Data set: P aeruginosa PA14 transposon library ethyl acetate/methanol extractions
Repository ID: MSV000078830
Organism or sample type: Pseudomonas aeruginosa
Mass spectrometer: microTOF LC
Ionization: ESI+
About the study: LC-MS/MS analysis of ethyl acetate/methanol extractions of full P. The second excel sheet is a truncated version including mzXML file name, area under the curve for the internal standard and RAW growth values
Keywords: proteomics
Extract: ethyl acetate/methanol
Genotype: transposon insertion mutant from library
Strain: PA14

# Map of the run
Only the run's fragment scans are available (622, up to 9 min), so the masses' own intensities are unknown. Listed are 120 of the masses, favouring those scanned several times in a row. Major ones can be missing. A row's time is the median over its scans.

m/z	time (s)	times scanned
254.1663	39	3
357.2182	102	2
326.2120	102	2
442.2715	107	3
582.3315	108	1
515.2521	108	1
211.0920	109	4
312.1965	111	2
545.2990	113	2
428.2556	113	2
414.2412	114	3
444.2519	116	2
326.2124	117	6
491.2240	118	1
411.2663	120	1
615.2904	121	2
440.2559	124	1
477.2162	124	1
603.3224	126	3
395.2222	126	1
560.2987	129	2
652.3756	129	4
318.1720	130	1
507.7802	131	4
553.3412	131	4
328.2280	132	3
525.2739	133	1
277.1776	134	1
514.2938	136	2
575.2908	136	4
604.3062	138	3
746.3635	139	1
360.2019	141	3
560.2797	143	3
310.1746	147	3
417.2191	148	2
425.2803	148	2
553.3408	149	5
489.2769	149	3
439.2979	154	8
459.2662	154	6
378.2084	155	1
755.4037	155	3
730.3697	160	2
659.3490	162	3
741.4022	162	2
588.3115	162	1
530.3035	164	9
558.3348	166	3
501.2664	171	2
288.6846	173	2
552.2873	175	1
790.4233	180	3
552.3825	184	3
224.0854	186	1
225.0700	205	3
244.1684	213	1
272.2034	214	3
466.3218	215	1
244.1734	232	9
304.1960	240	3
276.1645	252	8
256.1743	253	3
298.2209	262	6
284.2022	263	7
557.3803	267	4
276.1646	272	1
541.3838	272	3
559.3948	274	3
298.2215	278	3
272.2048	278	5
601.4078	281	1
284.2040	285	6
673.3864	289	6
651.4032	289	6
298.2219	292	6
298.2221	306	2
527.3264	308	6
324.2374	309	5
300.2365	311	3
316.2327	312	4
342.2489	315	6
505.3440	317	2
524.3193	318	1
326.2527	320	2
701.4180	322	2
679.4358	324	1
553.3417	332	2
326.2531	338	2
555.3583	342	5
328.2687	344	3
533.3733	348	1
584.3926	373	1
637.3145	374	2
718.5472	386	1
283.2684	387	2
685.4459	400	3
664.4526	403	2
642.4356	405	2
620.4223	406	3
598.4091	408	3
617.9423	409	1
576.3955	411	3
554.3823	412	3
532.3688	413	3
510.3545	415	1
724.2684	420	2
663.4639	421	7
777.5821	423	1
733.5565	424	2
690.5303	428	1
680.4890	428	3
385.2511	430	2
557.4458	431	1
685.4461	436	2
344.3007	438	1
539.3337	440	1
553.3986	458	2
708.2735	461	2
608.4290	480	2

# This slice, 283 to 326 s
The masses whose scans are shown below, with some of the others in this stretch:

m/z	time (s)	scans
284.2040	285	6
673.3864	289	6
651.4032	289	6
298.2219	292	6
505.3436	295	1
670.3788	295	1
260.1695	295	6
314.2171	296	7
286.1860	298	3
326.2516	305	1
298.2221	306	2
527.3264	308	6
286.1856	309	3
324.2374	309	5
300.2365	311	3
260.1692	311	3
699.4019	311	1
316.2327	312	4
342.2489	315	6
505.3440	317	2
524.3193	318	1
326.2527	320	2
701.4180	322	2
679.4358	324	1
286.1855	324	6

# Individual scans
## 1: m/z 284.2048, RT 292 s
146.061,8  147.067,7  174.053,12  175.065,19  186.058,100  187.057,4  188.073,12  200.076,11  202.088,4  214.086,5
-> Best ion formula, uncertain: C19H26NO+. A better scan would help confirm this. Much of the strong signal is not assigned to this ion.

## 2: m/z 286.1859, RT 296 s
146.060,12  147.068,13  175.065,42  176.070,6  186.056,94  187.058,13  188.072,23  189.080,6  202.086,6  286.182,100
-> Likely calcium adduct ion: CaC15H29NNa+. (p = 0.79)

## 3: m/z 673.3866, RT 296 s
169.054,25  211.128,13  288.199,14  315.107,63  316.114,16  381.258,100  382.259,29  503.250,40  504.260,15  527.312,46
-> Tentatively Rha-Rha-C10-C10, CCCCCCCC(CC(=O)O)OC(=O)CC(CCCCCCC)OC1OC(C)C(O)C(O)C1OC1OC(C)C(O)C(O)C1O or a related isomer (C32H58O13, [M+Na]+). (p = 0.63). Class: Fatty Acyls.
Peak formulas, by exact mass: 211.128: C10H20NaO3+ | 381.258: C20H38NaO5+ | 527.312: C24H47O12+

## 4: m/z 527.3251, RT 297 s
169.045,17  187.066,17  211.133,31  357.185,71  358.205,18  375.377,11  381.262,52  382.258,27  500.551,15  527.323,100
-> Tentatively Rha-C10-C10, CCCCCCCC(CC(=O)O)OC(=O)CC(CCCCCCC)OC1OC(C)C(O)C(O)C1O or a related isomer (C26H48O9, [M+Na]+). A better scan would help confirm this. (p = 0.62).
Peak formulas, by exact mass: 211.133: C12H19O3+ | 357.185: C16H30NaO7+ | 381.262: C20H38NaO5+ | 527.323: C26H48NaO9+ (precursor)

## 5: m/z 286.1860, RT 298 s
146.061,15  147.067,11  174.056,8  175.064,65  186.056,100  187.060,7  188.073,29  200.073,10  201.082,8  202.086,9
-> Likely calcium adduct ion: CaC17H28N+. (p = 0.81)

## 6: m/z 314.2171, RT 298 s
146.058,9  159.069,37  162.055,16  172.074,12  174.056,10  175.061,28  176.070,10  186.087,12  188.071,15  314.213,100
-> Best ion formula, uncertain: C20H28NO2+. (p = 0.74).
Possible structures for C20H27NO2 [M+H]+ (probability): 1-hydroxy-2-[(Z)-undec-4-enyl]quinolin-4-one, CCCCCCC=CCCCc1cc(=O)c2ccccc2n1O: 0.07 | 1-methoxy-3-methyl-2-[(E)-non-2-enyl]quinolin-4-one, CCCCCCC=CCc1c(C)c(=O)c2ccccc2n1OC: 0.05 | not listed: 0.88
Peak formulas, by exact mass: 162.055: C9H8NO2+ | 172.074: C11H10NO+ | 174.056: C10H8NO2+ | 176.070: C10H10NO2+ | 188.071: C11H10NO2+ | 314.213: C20H28NO2+ (precursor)

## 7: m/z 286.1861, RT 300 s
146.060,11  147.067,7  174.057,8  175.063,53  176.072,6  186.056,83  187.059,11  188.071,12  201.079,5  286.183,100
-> Likely calcium adduct ion: CaC15H29NNa+. (p = 0.79)

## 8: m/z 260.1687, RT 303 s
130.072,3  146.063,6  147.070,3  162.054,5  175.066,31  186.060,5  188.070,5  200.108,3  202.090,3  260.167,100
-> Likely calcium adduct ion: CaC15H26N+. A better scan would help confirm this. (p = 0.69)

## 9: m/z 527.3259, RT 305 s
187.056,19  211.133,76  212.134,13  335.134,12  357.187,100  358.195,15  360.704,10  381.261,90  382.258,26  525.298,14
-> [M+Na]+ of C26H48O9; probably Rha-C10-C10, CCCCCCCC(CC(=O)O)OC(=O)CC(CCCCCCC)OC1OC(C)C(O)C(O)C1O or a near isomer. (p = 0.79).
Peak formulas, by exact mass: 211.133: C12H19O3+ | 381.261: C20H38NaO5+

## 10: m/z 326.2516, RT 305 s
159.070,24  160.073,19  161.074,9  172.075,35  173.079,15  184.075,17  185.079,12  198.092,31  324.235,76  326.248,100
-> Best ion formula, uncertain: C22H32NO+.

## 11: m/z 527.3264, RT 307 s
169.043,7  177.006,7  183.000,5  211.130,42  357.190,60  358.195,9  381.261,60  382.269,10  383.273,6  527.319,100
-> Tentatively Rha-C10-C10, CCCCCCCC(CC(=O)O)OC(=O)CC(CCCCCCC)OC1OC(C)C(O)C(O)C1O or a related isomer (C26H48O9, [M+Na]+). A better scan would help confirm this. (p = 0.56).
Peak formulas, by exact mass: 211.130: C10H20NaO3+ | 381.261: C20H38NaO5+ | 383.273: C20H40NaO5+ | 527.319: C26H48NaO9+ (precursor)

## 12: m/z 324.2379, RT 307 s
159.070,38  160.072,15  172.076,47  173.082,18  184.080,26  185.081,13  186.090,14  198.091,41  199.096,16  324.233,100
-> The ion is C22H30NO+.

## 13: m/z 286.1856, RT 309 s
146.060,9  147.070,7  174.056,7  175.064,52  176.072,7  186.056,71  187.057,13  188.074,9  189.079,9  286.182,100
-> Likely calcium adduct ion: CaC15H29NNa+. (p = 0.79)

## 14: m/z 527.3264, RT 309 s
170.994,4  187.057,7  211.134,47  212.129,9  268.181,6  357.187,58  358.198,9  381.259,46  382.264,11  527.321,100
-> [M+Na]+ of C26H48O9; probably Rha-C10-C10, CCCCCCCC(CC(=O)O)OC(=O)CC(CCCCCCC)OC1OC(C)C(O)C(O)C1O or a near isomer. (p = 0.78). Class: Fatty Acyls.
Peak formulas, by exact mass: 187.057: C6H12NaO5+ | 211.134: C12H19O3+ | 381.259: C20H38NaO5+ | 527.321: C26H48NaO9+ (precursor)

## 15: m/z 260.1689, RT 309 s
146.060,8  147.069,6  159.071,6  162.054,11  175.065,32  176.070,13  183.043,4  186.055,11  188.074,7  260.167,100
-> Best ion formula, uncertain: C16H22NO2+.

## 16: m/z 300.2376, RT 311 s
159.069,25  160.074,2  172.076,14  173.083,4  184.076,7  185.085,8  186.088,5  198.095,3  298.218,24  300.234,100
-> [M+H]+ of C20H29NO; probably 2-Undecyl-4(1H)-quinolinone, CCCCCCCCCCCc1cc(=O)c2ccccc2[nH]1 or a near isomer.

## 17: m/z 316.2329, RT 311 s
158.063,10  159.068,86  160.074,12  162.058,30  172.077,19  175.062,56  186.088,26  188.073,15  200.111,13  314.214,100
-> Ion C20H30NO2+, likely [M+H]+ of C20H29NO2; structure open.

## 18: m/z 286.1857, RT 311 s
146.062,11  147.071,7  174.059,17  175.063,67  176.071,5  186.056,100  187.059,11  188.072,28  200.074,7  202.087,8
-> Likely calcium adduct ion: CaC15H29NNa+. (p = 0.79)

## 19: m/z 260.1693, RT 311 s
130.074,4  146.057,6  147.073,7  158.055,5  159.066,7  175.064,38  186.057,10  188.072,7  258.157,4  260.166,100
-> Likely calcium adduct ion: CaC15H26N+. A better scan would help confirm this. (p = 0.67)

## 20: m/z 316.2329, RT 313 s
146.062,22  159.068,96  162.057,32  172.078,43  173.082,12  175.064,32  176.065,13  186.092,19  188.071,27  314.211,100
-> Best ion formula, uncertain: C20H30NO2+. (p = 0.77).
Peak formulas, by exact mass: 162.057: C9H8NO2+ | 186.092: C12H12NO+ | 188.071: C11H10NO2+

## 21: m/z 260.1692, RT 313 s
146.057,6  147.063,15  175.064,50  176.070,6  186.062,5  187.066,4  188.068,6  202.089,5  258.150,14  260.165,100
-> Ion C16H22NO2+, likely [M+H]+ of C16H21NO2; structure open. (p = 0.76).
Possible structures for C16H21NO2 [M+H]+ (probability): 2-heptyl-3-hydroxy-4(1H)-Quinolone, CCCCCCCc1nc2ccccc2c(O)c1O: 0.25 | not listed: 0.75
Peak formulas, by exact mass: 176.070: C10H10NO2+ | 260.165: C16H22NO2+ (precursor)

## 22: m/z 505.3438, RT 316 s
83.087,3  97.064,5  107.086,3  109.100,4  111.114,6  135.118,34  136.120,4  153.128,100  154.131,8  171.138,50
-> [M+H]+ of C26H48O9; probably Rha-C10-C10, CCCCCCCC(CC(=O)O)OC(=O)CC(CCCCCCC)OC1OC(C)C(O)C(O)C1O or a near isomer. (p = 0.80). Class: Fatty Acyls.
Peak formulas, by exact mass: 97.064: C6H9O+ | 109.100: C8H13+ | 135.118: C10H15+ | 153.128: C10H17O+ | 171.138: C10H19O2+

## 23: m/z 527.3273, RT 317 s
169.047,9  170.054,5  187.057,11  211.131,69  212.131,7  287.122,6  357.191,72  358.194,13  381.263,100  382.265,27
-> [M+Na]+ of C26H48O9; probably Rha-C10-C10, CCCCCCCC(CC(=O)O)OC(=O)CC(CCCCCCC)OC1OC(C)C(O)C(O)C1O or a near isomer. (p = 0.80). Class: Fatty Acyls.
Peak formulas, by exact mass: 169.047: C6H10NaO4+ | 187.057: C6H12NaO5+

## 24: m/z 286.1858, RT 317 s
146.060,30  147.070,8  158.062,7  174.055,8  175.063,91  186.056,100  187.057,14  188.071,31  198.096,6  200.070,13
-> Likely calcium adduct ion: CaC15H29NNa+. (p = 0.79)

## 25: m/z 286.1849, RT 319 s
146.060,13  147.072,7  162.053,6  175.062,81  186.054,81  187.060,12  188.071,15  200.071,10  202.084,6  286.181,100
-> Likely calcium adduct ion: CaC17H28N+. (p = 0.81)

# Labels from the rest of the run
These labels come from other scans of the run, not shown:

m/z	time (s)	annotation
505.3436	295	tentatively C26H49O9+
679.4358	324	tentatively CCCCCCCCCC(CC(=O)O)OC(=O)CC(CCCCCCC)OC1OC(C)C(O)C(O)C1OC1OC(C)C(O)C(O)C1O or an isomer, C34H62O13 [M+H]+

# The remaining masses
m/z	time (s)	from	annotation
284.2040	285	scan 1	tentatively C19H26NO+ (the spectrum may be mixed)
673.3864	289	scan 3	tentatively Rha-Rha-C10-C10 or an isomer, C32H58O13 [M+Na]+
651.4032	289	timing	probably [M+H]+ of the molecule that gives 673.3864 (tentatively Rha-Rha-C10-C10 or an isomer)
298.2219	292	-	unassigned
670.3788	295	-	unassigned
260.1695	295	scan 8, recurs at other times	probably a calcium adduct ion (perhaps background, or a peak's tail)
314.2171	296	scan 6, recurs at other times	tentatively C20H28NO2+ (perhaps background, or a peak's tail)
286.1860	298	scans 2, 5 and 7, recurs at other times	probably a calcium adduct ion (perhaps background, or a peak's tail)
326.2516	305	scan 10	tentatively C22H32NO+
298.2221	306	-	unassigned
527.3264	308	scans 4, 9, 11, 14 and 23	likely Rha-C10-C10 or an isomer, C26H48O9 [M+Na]+
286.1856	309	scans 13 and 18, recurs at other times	probably a calcium adduct ion (perhaps background, or a peak's tail)
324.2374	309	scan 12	probably C22H30NO+
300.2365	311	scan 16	likely 2-Undecyl-4(1H)-quinolinone or an isomer, C20H29NO [M+H]+
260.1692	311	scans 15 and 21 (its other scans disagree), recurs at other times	probably C16H21NO2 [M+H]+ (perhaps background, or a peak's tail)
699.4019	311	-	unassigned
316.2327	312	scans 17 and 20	probably C20H29NO2 [M+H]+
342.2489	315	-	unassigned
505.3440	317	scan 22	likely Rha-C10-C10 or an isomer, C26H48O9 [M+H]+
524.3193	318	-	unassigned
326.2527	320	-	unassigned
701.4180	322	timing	probably [M+Na]+ of the molecule that gives 679.4358 (C34H62O13)
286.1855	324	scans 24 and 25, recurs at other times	probably a calcium adduct ion (perhaps background, or a peak's tail)

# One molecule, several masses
- At 289 s, 2 masses probably come from one molecule, tentatively Rha-Rha-C10-C10 or an isomer (C32H58O13): 673.3864 [M+Na]+ and 651.4032 [M+H]+.
- At 324 s, 2 masses probably come from one molecule, tentatively CCCCCCCCCC(CC(=O)O)OC(=O)CC(CCCCCCC)OC1OC(C)C(O)C(O)C1OC1OC(C)C(O)C(O)C1O or an isomer (C34H62O13): 679.4358 [M+H]+ and 701.4180 [M+Na]+.